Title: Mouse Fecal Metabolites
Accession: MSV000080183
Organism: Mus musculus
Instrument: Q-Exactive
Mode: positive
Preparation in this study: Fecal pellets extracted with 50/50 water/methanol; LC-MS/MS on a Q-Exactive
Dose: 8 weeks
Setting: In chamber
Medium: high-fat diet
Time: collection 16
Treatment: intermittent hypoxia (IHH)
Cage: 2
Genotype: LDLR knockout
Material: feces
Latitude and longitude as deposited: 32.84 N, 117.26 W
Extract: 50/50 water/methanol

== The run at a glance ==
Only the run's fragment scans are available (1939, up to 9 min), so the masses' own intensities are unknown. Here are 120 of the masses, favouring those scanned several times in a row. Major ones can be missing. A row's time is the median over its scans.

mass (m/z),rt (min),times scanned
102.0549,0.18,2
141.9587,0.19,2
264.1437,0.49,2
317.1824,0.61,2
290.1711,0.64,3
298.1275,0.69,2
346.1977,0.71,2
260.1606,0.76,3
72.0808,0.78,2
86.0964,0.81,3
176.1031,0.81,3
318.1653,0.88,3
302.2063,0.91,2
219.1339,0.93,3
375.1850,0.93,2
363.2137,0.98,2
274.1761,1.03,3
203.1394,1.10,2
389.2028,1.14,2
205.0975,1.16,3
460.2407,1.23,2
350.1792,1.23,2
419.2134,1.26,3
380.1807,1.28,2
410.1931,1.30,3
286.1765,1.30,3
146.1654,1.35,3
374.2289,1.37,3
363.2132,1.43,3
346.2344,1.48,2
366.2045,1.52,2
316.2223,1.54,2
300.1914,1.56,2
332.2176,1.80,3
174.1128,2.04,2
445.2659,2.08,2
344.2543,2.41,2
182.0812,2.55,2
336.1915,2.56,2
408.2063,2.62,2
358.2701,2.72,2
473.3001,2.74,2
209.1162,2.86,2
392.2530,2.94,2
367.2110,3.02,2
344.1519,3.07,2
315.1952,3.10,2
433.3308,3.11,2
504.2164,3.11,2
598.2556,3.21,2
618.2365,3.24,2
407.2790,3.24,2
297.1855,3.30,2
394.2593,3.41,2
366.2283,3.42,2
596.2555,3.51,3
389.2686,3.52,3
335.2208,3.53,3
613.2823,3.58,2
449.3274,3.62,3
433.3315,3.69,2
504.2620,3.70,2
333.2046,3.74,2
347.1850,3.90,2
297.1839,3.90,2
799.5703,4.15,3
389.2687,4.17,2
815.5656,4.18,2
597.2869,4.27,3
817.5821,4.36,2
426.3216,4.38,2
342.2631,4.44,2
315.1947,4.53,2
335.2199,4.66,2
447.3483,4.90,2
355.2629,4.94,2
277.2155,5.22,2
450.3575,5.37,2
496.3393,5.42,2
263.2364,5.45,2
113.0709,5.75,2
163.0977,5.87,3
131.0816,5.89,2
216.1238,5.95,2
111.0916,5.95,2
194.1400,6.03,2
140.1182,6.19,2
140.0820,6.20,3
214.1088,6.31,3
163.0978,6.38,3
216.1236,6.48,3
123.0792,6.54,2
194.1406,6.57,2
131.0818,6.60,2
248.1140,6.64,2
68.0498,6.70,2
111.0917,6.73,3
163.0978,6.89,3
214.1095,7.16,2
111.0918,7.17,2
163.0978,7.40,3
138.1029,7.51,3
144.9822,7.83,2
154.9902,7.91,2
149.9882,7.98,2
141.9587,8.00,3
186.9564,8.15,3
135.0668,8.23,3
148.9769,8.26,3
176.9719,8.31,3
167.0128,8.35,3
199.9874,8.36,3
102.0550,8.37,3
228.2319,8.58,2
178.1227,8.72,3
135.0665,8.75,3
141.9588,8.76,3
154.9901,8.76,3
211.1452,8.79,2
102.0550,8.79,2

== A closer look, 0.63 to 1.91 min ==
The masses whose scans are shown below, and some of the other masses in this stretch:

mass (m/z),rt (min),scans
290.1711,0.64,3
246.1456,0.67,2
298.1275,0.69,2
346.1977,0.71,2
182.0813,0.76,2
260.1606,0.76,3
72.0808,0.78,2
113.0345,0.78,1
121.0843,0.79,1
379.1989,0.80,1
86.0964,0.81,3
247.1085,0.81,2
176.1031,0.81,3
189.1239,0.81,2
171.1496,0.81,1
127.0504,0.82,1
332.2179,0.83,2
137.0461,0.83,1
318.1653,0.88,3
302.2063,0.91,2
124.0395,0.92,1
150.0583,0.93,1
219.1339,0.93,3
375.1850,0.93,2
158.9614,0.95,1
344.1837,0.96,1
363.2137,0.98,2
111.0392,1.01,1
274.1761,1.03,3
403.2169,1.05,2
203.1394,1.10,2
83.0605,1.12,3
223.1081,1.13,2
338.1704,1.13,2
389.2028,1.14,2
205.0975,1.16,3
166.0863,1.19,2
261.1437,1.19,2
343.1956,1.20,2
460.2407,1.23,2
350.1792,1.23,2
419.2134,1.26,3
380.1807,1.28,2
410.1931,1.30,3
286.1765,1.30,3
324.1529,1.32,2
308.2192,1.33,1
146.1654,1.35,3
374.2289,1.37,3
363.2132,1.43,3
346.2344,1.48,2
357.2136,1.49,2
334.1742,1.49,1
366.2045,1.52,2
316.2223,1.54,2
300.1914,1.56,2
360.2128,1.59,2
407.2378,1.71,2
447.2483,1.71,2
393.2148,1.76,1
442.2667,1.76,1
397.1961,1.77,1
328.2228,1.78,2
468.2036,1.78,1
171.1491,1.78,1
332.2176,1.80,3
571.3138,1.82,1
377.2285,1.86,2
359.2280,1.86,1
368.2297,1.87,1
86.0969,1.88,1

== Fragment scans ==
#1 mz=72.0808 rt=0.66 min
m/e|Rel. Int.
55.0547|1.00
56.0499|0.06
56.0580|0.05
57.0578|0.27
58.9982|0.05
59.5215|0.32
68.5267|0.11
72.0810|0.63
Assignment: Best ion formula, uncertain: C4H10N+. May be an in-source fragment. Estimated probability 0.87.
Fragment ions:
- 72.0810: C4H10N+ precursor
- 56.0499: C3H6N+ (loss of CH4)
- 55.0547: C4H7+ (loss of NH3)

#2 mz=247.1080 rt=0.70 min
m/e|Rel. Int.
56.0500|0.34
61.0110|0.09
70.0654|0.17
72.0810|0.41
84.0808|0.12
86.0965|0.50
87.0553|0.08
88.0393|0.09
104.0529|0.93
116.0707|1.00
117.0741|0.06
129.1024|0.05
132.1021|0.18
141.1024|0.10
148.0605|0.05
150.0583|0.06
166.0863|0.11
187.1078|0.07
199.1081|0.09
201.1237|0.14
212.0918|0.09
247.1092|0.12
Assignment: Fragments with one fitting formula: 88.0393 C3H6NO2+, 87.0553 C3H7N2O+, 84.0808 C5H10N+, 72.0810 C4H10N+, 70.0654 C4H8N+, 56.0500 C3H6N+. Possible markers: 70.0654 (proline immonium). No confident formula. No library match.

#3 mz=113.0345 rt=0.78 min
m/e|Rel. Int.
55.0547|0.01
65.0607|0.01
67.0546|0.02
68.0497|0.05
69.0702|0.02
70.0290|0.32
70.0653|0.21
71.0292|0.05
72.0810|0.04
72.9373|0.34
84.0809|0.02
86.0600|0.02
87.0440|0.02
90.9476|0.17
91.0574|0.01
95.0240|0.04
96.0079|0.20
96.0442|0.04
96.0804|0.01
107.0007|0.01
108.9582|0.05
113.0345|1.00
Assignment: [M+H]+ of C4H4N2O2, probably Uracil, O=c1cc[nH]c(=O)[nH]1.

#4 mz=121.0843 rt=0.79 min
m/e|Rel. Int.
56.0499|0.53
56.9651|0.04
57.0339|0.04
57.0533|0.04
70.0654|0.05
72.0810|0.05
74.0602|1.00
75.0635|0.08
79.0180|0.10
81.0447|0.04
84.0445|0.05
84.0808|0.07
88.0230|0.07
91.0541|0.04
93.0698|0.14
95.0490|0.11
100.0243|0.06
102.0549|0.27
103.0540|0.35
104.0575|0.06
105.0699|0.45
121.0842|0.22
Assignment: Composition C8H10N+; not identified further. What was isolated is the M+1 isotope of that ion.

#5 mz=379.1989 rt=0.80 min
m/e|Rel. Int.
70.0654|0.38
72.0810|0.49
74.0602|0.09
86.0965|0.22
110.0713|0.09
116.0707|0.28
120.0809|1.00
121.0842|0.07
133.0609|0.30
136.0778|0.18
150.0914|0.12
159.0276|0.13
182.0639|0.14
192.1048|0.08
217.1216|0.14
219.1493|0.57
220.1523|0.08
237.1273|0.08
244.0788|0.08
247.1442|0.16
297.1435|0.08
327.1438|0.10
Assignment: Best ion formula, uncertain: C18H27N4O5+. Estimated probability 0.64.
Fragment ions:
- 327.1438: C17H19N4O3+
- 297.1435: C14H21N2O5+ (loss of C4H6N2)
- 247.1442: C14H19N2O2+
- 219.1493: C13H19N2O+
- 217.1216: C14H17O2+
- 159.0276: C4H5N3O4+•
- 150.0914: C9H12NO+
- 133.0609: C4H9N2O3+
- 120.0809: C8H10N+
- 116.0707: C5H10NO2+
- 110.0713: C5H8N3+
- 86.0965: C5H12N+
- 74.0602: C3H8NO+
- 72.0810: C4H10N+
- 70.0654: C4H8N+

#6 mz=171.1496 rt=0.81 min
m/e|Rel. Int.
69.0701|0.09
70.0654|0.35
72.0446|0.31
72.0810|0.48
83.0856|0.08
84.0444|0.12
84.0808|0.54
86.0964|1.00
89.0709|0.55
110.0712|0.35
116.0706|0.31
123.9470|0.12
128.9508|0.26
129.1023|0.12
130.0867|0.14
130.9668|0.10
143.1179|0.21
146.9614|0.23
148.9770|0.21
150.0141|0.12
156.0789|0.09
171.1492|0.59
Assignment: Ion C9H19N2O+, likely [M+H]+ of C9H18N2O; structure open. This scan alone may not settle the call. Estimated probability 0.80.
Fragment ions:
- 171.1492: C9H19N2O+ precursor
- 143.1179: C7H15N2O+ (loss of C2H4)
- 129.1023: C6H13N2O+ (loss of C3H6)
- 89.0709: C3H9N2O+ (loss of C6H10)
- 86.0964: C5H12N+ (loss of C4H7NO)
- 84.0808: C5H10N+ (loss of C4H9NO)
- 84.0444: C4H6NO+ (loss of C5H13N)
- 83.0856: C6H11+ (loss of C3H8N2O)
- 72.0810: C4H10N+ (loss of C5H9NO)
- 72.0446: C3H6NO+ (loss of C6H13N)
- 70.0654: C4H8N+
- 69.0701: C5H9+

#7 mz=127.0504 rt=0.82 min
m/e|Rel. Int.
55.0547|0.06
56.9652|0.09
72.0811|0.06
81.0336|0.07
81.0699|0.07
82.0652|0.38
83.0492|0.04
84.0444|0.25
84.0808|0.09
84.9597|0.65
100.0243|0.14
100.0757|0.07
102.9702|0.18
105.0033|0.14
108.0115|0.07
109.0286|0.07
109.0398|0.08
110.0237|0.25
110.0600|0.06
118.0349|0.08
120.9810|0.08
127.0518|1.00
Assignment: Composition C5H7N2O2+; not identified further.

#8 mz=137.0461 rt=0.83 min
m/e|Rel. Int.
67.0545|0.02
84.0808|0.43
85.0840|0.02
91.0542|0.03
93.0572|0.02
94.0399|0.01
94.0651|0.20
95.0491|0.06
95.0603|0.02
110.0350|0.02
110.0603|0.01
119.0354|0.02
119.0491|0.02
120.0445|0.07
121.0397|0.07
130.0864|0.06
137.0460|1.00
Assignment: Ion C5H5N4O+, likely [M+H]+ of C5H4N4O; structure open.

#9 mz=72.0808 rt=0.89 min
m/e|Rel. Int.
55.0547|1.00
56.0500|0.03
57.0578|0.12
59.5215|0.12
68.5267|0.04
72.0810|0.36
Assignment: Composition C4H10N+; not identified further. May be an in-source fragment. Estimated probability 1.00.
Fragment ions:
- 72.0810: C4H10N+ precursor
- 55.0547: C4H7+ (loss of NH3)

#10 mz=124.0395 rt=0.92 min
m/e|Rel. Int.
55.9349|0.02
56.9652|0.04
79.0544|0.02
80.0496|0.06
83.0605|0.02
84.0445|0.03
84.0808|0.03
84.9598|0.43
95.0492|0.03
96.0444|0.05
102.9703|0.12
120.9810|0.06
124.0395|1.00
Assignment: Best ion formula, uncertain: C6H6NO2+. This scan alone may not settle the call.

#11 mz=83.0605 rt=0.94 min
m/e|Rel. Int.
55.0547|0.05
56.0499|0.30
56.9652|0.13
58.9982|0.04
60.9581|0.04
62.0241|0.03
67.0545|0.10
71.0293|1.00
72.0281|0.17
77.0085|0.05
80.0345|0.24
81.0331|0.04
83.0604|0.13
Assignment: Best ion formula, uncertain: C4H7N2+. The call may need more than this one scan. Much of the strong signal is not assigned to this ion.

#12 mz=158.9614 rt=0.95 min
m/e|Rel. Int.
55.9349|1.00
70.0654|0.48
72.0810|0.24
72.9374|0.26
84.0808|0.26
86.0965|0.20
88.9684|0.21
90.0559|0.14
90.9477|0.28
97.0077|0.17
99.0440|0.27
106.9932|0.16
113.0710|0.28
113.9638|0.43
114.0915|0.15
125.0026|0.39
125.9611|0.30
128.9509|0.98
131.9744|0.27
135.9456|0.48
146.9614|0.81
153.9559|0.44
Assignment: Reads as salt cluster ion. Estimated probability 0.80.

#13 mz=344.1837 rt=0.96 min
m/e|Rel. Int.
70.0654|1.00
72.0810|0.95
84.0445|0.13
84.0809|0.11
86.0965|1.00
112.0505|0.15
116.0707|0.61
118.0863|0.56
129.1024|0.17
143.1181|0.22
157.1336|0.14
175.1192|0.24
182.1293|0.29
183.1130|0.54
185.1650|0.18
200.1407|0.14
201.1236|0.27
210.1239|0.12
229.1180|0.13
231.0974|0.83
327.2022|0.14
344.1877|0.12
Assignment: [M+H]+ of C15H25N3O6; a weak lead is Leu-Asp-Pro, CC(C)CC(N)C(=O)NC(CC(=O)O)C(=O)N1CCCC1C(=O)O or something close to it. Estimated probability 0.51.
Ranked candidates for C15H25N3O6 [M+H]+:
- 17% Leu-Asp-Pro, CC(C)CC(N)C(=O)NC(CC(=O)O)C(=O)N1CCCC1C(=O)O
- 8% Ile-Asp-Pro, CCC(C)C(N)C(=O)NC(CC(=O)O)C(=O)N1CCCC1C(=O)O
- 75% none of these
Fragment ions:
- 231.0974: C9H15N2O5+
- 229.1180: C10H17N2O4+
- 210.1239: C10H16N3O2+
- 201.1236: C9H17N2O3+
- 185.1650: C10H21N2O+
- 183.1130: C9H15N2O2+
- 182.1293: C9H16N3O+
- 157.1336: C8H17N2O+
- 143.1181: C7H15N2O+
- 129.1024: C6H13N2O+
- 118.0863: C5H12NO2+
- 116.0707: C5H10NO2+
- 112.0505: C4H6N3O+
- 86.0965: C5H12N+
- 84.0809: C5H10N+
- 84.0445: C4H6NO+
- 72.0810: C4H10N+
- 70.0654: C4H8N+

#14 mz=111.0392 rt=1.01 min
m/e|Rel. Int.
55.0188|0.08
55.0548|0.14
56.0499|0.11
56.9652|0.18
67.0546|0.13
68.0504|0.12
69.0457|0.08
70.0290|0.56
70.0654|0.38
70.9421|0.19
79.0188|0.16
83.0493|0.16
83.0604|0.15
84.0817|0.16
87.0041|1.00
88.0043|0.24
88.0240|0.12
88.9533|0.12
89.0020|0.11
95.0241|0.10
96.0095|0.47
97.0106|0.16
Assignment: No confident formula. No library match.

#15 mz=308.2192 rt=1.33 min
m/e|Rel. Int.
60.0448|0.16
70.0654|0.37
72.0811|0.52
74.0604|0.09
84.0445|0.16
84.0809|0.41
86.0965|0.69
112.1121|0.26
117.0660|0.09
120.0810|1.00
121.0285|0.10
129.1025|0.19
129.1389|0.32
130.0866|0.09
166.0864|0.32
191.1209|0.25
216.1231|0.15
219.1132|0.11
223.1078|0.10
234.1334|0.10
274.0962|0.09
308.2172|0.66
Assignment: Best ion formula, uncertain: C13H30N3O5+. Estimated probability 0.59.
Ranked candidates for C13H29N3O5 [M+H]+:
- 15% NCCCNCCCCNCC(=O)C(O)C(O)C(O)CO (in silico)
- 85% none of these
Fragment ions:
- 308.2172: C13H30N3O5+ precursor
- 234.1334: C10H20NO5+ (loss of C3H10N2)
- 216.1231: C10H18NO4+
- 166.0864: C9H12NO2+
- 130.0866: C6H12NO2+
- 129.1389: C7H17N2+
- 129.1025: C6H13N2O+
- 121.0285: C7H5O2+
- 120.0810: C8H10N+
- 117.0660: C4H9N2O2+
- 112.1121: C7H14N+
- 86.0965: C5H12N+
- 84.0809: C5H10N+
- 84.0445: C4H6NO+
- 74.0604: C3H8NO+
- 72.0811: C4H10N+
- 70.0654: C4H8N+
- 60.0448: C2H6NO+

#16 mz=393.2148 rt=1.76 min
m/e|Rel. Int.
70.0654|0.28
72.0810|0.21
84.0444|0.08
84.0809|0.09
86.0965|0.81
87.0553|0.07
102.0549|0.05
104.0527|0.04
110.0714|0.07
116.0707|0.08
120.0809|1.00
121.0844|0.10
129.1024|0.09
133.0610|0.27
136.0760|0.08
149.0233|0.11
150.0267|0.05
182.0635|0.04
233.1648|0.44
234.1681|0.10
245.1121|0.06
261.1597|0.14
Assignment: [M+H]+ of C19H28N4O5; a weak lead is Leu-Phe-Asn, CC(C)CC(N)C(=O)NC(Cc1ccccc1)C(=O)NC(CC(N)=O)C(=O)O or something close to it. Estimated probability 0.52.
Fragment ions:
- 261.1597: C15H21N2O2+
- 245.1121: C10H17N2O5+
- 233.1648: C14H21N2O+
- 149.0233: C8H5O3+
- 136.0760: C8H10NO+
- 133.0610: C4H9N2O3+
- 129.1024: C6H13N2O+
- 120.0809: C8H10N+
- 116.0707: C5H10NO2+
- 110.0714: C5H8N3+
- 102.0549: C4H8NO2+
- 87.0553: C3H7N2O+
- 86.0965: C5H12N+
- 84.0809: C5H10N+
- 84.0444: C4H6NO+
- 72.0810: C4H10N+
- 70.0654: C4H8N+

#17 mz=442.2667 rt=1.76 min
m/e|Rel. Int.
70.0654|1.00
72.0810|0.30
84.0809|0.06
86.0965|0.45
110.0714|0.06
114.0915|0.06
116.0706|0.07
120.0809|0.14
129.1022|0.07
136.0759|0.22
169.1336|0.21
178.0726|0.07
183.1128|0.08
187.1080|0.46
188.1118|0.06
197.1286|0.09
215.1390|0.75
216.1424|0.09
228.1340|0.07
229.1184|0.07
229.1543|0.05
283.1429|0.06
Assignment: Best ion formula, uncertain: C20H36N5O6+. Another ion of the same compound would help confirm this. Estimated probability 0.87.
Fragment ions:
- 283.1429: C17H19N2O2+
- 229.1543: C11H21N2O3+
- 229.1184: C10H17N2O4+
- 228.1340: C10H18N3O3+
- 215.1390: C10H19N2O3+
- 197.1286: C10H17N2O2+
- 187.1080: C8H15N2O3+
- 183.1128: C9H15N2O2+
- 178.0726: C7H8N5O+
- 169.1336: C9H17N2O+
- 136.0759: C8H10NO+
- 129.1022: C6H13N2O+
- 120.0809: C8H10N+
- 116.0706: C5H10NO2+
- 114.0915: C6H12NO+
- 110.0714: C5H8N3+
- 86.0965: C5H12N+
- 84.0809: C5H10N+
- 72.0810: C4H10N+
- 70.0654: C4H8N+

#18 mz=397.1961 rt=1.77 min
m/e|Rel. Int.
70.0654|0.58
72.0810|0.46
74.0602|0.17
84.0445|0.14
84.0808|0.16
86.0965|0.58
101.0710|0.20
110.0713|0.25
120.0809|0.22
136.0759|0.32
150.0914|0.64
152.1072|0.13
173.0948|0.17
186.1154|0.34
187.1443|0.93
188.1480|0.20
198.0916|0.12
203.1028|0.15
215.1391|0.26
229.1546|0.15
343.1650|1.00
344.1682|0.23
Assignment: Ion C19H29N2O7+, likely [M+H]+ of C19H28N2O7; structure open. Estimated probability 0.89.
Fragment ions:
- 343.1650: C19H23N2O4+ (loss of 3 H2O)
- 229.1546: C11H21N2O3+
- 215.1391: C10H19N2O3+
- 203.1028: C8H15N2O4+
- 198.0916: C13H12NO+
- 187.1443: C9H19N2O2+
- 186.1154: C12H14N2+•
- 152.1072: C9H14NO+
- 150.0914: C9H12NO+
- 136.0759: C8H10NO+
- 120.0809: C8H10N+
- 101.0710: C4H9N2O+
- 86.0965: C5H12N+
- 84.0808: C5H10N+
- 84.0445: C4H6NO+
- 74.0602: C3H8NO+
- 72.0810: C4H10N+
- 70.0654: C4H8N+

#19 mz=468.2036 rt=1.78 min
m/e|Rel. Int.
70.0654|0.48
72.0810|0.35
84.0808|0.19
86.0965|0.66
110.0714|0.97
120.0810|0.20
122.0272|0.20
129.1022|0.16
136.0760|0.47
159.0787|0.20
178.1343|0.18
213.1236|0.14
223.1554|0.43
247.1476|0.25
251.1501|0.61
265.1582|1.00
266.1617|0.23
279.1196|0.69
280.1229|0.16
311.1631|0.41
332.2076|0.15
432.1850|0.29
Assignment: Ion C23H34NO7S+, likely [M+H]+ of C23H33NO7S; structure open. This scan alone may not settle the call. Estimated probability 0.72.
Fragment ions:
- 432.1850: C23H30NO5S+ (loss of 2 H2O)
- 332.2076: C16H30NO6+
- 311.1631: C20H23O3+
- 265.1582: C19H21O+
- 251.1501: C11H23O6+
- 247.1476: C19H19+
- 223.1554: C10H23O5+
- 178.1343: C12H18O+•
- 136.0760: C8H10NO+
- 122.0272: C3H8NO2S+
- 120.0810: C8H10N+
- 86.0965: C5H12N+
- 84.0808: C5H10N+
- 72.0810: C4H10N+
- 70.0654: C4H8N+

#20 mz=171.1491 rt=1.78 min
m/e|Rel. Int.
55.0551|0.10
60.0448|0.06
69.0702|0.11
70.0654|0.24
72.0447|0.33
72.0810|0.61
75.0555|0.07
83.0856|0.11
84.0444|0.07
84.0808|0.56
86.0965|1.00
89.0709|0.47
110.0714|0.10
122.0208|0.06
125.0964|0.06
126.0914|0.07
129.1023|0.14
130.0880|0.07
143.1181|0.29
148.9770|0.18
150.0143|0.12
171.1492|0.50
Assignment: Ion C9H19N2O+, likely [M+H]+ of C9H18N2O; structure open. This scan alone may not settle the call. Estimated probability 0.81.
Fragment ions:
- 171.1492: C9H19N2O+ precursor
- 143.1181: C7H15N2O+ (loss of C2H4)
- 129.1023: C6H13N2O+ (loss of C3H6)
- 126.0914: C7H12NO+ (loss of C2H7N)
- 125.0964: C8H13O+ (loss of CH6N2)
- 89.0709: C3H9N2O+ (loss of C6H10)
- 86.0965: C5H12N+ (loss of C4H7NO)
- 84.0808: C5H10N+ (loss of C4H9NO)
- 84.0444: C4H6NO+ (loss of C5H13N)
- 83.0856: C6H11+ (loss of C3H8N2O)
- 75.0555: C2H7N2O+ (loss of C7H12)
- 72.0810: C4H10N+ (loss of C5H9NO)
- 72.0447: C3H6NO+ (loss of C6H13N)
- 70.0654: C4H8N+
- 69.0702: C5H9+
- 60.0448: C2H6NO+
- 55.0551: C4H7+

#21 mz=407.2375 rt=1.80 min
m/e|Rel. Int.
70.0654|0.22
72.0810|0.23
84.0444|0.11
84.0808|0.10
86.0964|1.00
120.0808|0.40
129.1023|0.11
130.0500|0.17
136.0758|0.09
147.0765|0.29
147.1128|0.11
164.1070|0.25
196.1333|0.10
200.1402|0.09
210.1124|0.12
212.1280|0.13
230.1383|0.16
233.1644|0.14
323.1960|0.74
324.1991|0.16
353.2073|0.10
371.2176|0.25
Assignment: Precursor loses 2 H2O to 371.2176, 3 H2O to 353.2073. Formula candidates: C18H35N2O8+ 0.57. Top candidate: [M+H]+ of C18H34N2O8. Assuming C18H35N2O8+: fragments: 371.2176 C18H31N2O6+, 353.2073 C18H29N2O5+, 323.1960 C17H27N2O4+, 230.1383 C11H20NO4+, 212.1280 C11H18NO3+, 210.1124 C11H16NO3+, 196.1333 C11H18NO2+, 164.1070 C10H14NO+, 147.1128 C6H15N2O2+, 147.0765 C5H11N2O3+, 136.0758 C8H10NO+, 130.0500 C5H8NO3+, 129.1023 C6H13N2O+, 120.0808 C8H10N+, 86.0964 C5H12N+, 84.0808 C5H10N+, 84.0444 C4H6NO+, 72.0810 C4H10N+, 70.0654 C4H8N+. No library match.

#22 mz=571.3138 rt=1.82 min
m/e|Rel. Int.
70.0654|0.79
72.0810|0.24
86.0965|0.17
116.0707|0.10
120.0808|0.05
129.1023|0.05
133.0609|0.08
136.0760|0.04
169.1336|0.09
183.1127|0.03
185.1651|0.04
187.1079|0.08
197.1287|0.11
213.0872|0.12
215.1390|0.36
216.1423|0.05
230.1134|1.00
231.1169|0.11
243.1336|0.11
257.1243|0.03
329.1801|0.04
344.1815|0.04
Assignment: Fragments with one fitting formula: 120.0808 C8H10N+, 116.0707 C5H10NO2+, 86.0965 C5H12N+, 72.0810 C4H10N+, 70.0654 C4H8N+. Possible markers: 86.0965 (leucine or isoleucine immonium), 70.0654 (proline immonium). No confident formula. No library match.

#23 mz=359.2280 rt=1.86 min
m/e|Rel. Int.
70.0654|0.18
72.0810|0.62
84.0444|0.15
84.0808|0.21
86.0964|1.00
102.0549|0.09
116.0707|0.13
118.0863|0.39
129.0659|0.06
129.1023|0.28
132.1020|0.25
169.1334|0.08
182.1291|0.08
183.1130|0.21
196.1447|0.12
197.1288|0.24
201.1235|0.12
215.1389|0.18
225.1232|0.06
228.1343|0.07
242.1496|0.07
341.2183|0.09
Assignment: [M+H]+ of C16H30N4O5; a weak lead is Gln-Val-Leu, CC(C)CC(NC(=O)C(NC(=O)C(N)CCC(N)=O)C(C)C)C(=O)O or something close to it. Estimated probability 0.51.
Ranked candidates for C16H30N4O5 [M+H]+:
- 17% Gln-Val-Leu, CC(C)CC(NC(=O)C(NC(=O)C(N)CCC(N)=O)C(C)C)C(=O)O
- 10% Gln-Val-Ile, CCC(C)C(NC(=O)C(NC(=O)C(N)CCC(N)=O)C(C)C)C(=O)O
- 5% Gln-Leu-Val, CC(C)CC(NC(=O)C(N)CCC(N)=O)C(=O)NC(C(=O)O)C(C)C
- 68% none of these
Fragment ions:
- 341.2183: C16H29N4O4+ (loss of H2O)
- 242.1496: C11H20N3O3+
- 228.1343: C10H18N3O3+
- 225.1232: C11H17N2O3+
- 215.1389: C10H19N2O3+
- 201.1235: C9H17N2O3+
- 197.1288: C10H17N2O2+
- 196.1447: C10H18N3O+
- 183.1130: C9H15N2O2+
- 182.1291: C9H16N3O+
- 169.1334: C9H17N2O+
- 132.1020: C6H14NO2+
- 129.1023: C6H13N2O+
- 129.0659: C5H9N2O2+
- 118.0863: C5H12NO2+
- 116.0707: C5H10NO2+
- 102.0549: C4H8NO2+
- 86.0964: C5H12N+
- 84.0808: C5H10N+
- 84.0444: C4H6NO+
- 72.0810: C4H10N+
- 70.0654: C4H8N+

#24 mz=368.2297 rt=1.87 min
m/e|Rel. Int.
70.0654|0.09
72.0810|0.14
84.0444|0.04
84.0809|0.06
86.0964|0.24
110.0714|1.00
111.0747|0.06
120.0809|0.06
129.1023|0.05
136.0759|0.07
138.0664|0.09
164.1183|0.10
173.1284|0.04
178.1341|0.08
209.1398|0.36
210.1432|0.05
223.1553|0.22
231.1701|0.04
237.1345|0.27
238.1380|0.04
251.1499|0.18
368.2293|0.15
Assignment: Ion C17H30N5O4+, likely [M+H]+ of C17H29N5O4; structure open. Estimated probability 0.99.
Ranked candidates for C17H29N5O4 [M+H]+:
- 17% CCC(C)C(NC(=O)C(NC(=O)C(N)Cc1cnc[nH]1)C(C)C)C(=O)O
- 6% CC(C)CC(NC(=O)C(NC(=O)C(N)Cc1cnc[nH]1)C(C)C)C(=O)O
- 77% none of these
Fragment ions:
- 368.2293: C17H30N5O4+ precursor
- 251.1499: C12H19N4O2+
- 237.1345: C11H17N4O2+
- 223.1553: C11H19N4O+
- 209.1398: C10H17N4O+
- 178.1341: C10H16N3+
- 173.1284: C8H17N2O2+
- 164.1183: C9H14N3+
- 138.0664: C6H8N3O+
- 136.0759: C8H10NO+
- 129.1023: C6H13N2O+
- 120.0809: C8H10N+
- 110.0714: C5H8N3+
- 86.0964: C5H12N+
- 84.0809: C5H10N+
- 84.0444: C4H6NO+
- 72.0810: C4H10N+
- 70.0654: C4H8N+

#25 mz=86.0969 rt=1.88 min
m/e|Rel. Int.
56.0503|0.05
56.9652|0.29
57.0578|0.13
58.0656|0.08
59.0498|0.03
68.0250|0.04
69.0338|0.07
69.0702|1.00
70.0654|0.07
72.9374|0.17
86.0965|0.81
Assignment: Ion C5H12N+, likely [M+H]+ of C5H11N; structure open. Estimated probability 0.75.
Ranked candidates for C5H11N [M+H]+:
- 8% Piperidine, C1CCNCC1
- 7% pentan-2-imine, CCCC(C)=N
- 85% none of these
Fragment ions:
- 86.0965: C5H12N+ precursor
- 70.0654: C4H8N+ (loss of CH4)
- 69.0702: C5H9+ (loss of NH3)
- 58.0656: C3H8N+ (loss of C2H4)
- 56.0503: C3H6N+ (loss of C2H6)

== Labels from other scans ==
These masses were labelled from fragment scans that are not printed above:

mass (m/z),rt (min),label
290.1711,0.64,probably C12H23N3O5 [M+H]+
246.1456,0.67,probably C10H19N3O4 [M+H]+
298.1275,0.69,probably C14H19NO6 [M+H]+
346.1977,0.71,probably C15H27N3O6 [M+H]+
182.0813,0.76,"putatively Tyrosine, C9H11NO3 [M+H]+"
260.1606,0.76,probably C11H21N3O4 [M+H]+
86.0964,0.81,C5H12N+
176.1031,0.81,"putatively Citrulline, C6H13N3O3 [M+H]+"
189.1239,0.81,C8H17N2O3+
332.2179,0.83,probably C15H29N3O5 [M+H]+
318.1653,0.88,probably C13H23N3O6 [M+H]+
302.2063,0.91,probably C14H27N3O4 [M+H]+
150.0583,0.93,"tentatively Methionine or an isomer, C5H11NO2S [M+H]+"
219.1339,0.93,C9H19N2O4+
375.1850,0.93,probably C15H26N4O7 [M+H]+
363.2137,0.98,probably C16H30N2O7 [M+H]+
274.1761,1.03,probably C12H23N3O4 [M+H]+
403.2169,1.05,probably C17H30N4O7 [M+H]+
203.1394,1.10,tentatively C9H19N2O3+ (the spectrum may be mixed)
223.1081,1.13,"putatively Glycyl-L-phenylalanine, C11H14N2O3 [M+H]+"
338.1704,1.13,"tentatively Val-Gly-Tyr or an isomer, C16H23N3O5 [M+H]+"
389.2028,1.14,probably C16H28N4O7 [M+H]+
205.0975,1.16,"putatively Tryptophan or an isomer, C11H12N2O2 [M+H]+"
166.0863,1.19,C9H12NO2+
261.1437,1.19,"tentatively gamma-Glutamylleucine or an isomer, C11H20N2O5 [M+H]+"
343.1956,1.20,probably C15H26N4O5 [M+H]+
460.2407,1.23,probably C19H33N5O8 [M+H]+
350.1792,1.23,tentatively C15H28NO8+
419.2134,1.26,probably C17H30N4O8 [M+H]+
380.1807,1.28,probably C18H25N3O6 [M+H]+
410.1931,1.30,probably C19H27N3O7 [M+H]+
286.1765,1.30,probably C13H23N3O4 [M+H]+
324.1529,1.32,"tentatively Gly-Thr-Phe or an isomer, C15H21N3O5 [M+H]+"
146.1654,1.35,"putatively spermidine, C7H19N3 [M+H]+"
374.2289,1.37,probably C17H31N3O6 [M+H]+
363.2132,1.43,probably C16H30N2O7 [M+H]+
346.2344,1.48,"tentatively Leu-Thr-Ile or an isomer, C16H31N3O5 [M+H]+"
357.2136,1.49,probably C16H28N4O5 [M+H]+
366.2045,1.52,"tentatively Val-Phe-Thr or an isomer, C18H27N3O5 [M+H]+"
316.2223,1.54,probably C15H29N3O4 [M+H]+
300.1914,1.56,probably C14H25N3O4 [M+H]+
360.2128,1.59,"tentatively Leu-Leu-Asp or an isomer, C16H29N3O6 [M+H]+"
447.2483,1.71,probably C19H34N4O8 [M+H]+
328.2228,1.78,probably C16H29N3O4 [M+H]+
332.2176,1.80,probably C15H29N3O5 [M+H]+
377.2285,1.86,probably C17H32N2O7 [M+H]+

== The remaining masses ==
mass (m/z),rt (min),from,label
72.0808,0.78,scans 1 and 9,tentatively C4H10N+
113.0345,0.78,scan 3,"likely Uracil, C4H4N2O2 [M+H]+"
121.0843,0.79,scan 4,perhaps an isotope peak of C8H10N+
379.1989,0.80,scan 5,tentatively C18H27N4O5+
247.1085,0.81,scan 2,unknown
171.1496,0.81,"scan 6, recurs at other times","probably C9H18N2O [M+H]+ (perhaps background, or a peak's tail)"
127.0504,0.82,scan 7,probably C5H7N2O2+
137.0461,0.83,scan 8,probably C5H4N4O [M+H]+
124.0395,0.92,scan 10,tentatively C6H6NO2+
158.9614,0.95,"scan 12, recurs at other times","probably a salt cluster ion (perhaps background, or a peak's tail)"
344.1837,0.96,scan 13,"tentatively Leu-Asp-Pro or an isomer, C15H25N3O6 [M+H]+"
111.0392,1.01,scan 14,unknown
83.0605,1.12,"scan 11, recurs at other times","tentatively C4H7N2+ (the spectrum may be mixed) (perhaps background, or a peak's tail)"
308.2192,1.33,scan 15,tentatively C13H30N3O5+
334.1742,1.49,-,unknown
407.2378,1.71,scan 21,unknown
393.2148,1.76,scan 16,"tentatively Leu-Phe-Asn or an isomer, C19H28N4O5 [M+H]+"
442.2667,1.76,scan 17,tentatively C20H36N5O6+
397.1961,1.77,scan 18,probably C19H28N2O7 [M+H]+
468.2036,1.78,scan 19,probably C23H33NO7S [M+H]+
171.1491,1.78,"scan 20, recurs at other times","probably C9H18N2O [M+H]+ (perhaps background, or a peak's tail)"
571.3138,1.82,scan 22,unknown
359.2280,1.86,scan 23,"tentatively Gln-Val-Leu or an isomer, C16H30N4O5 [M+H]+"
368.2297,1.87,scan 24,probably C17H29N5O4 [M+H]+
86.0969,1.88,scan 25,probably C5H11N [M+H]+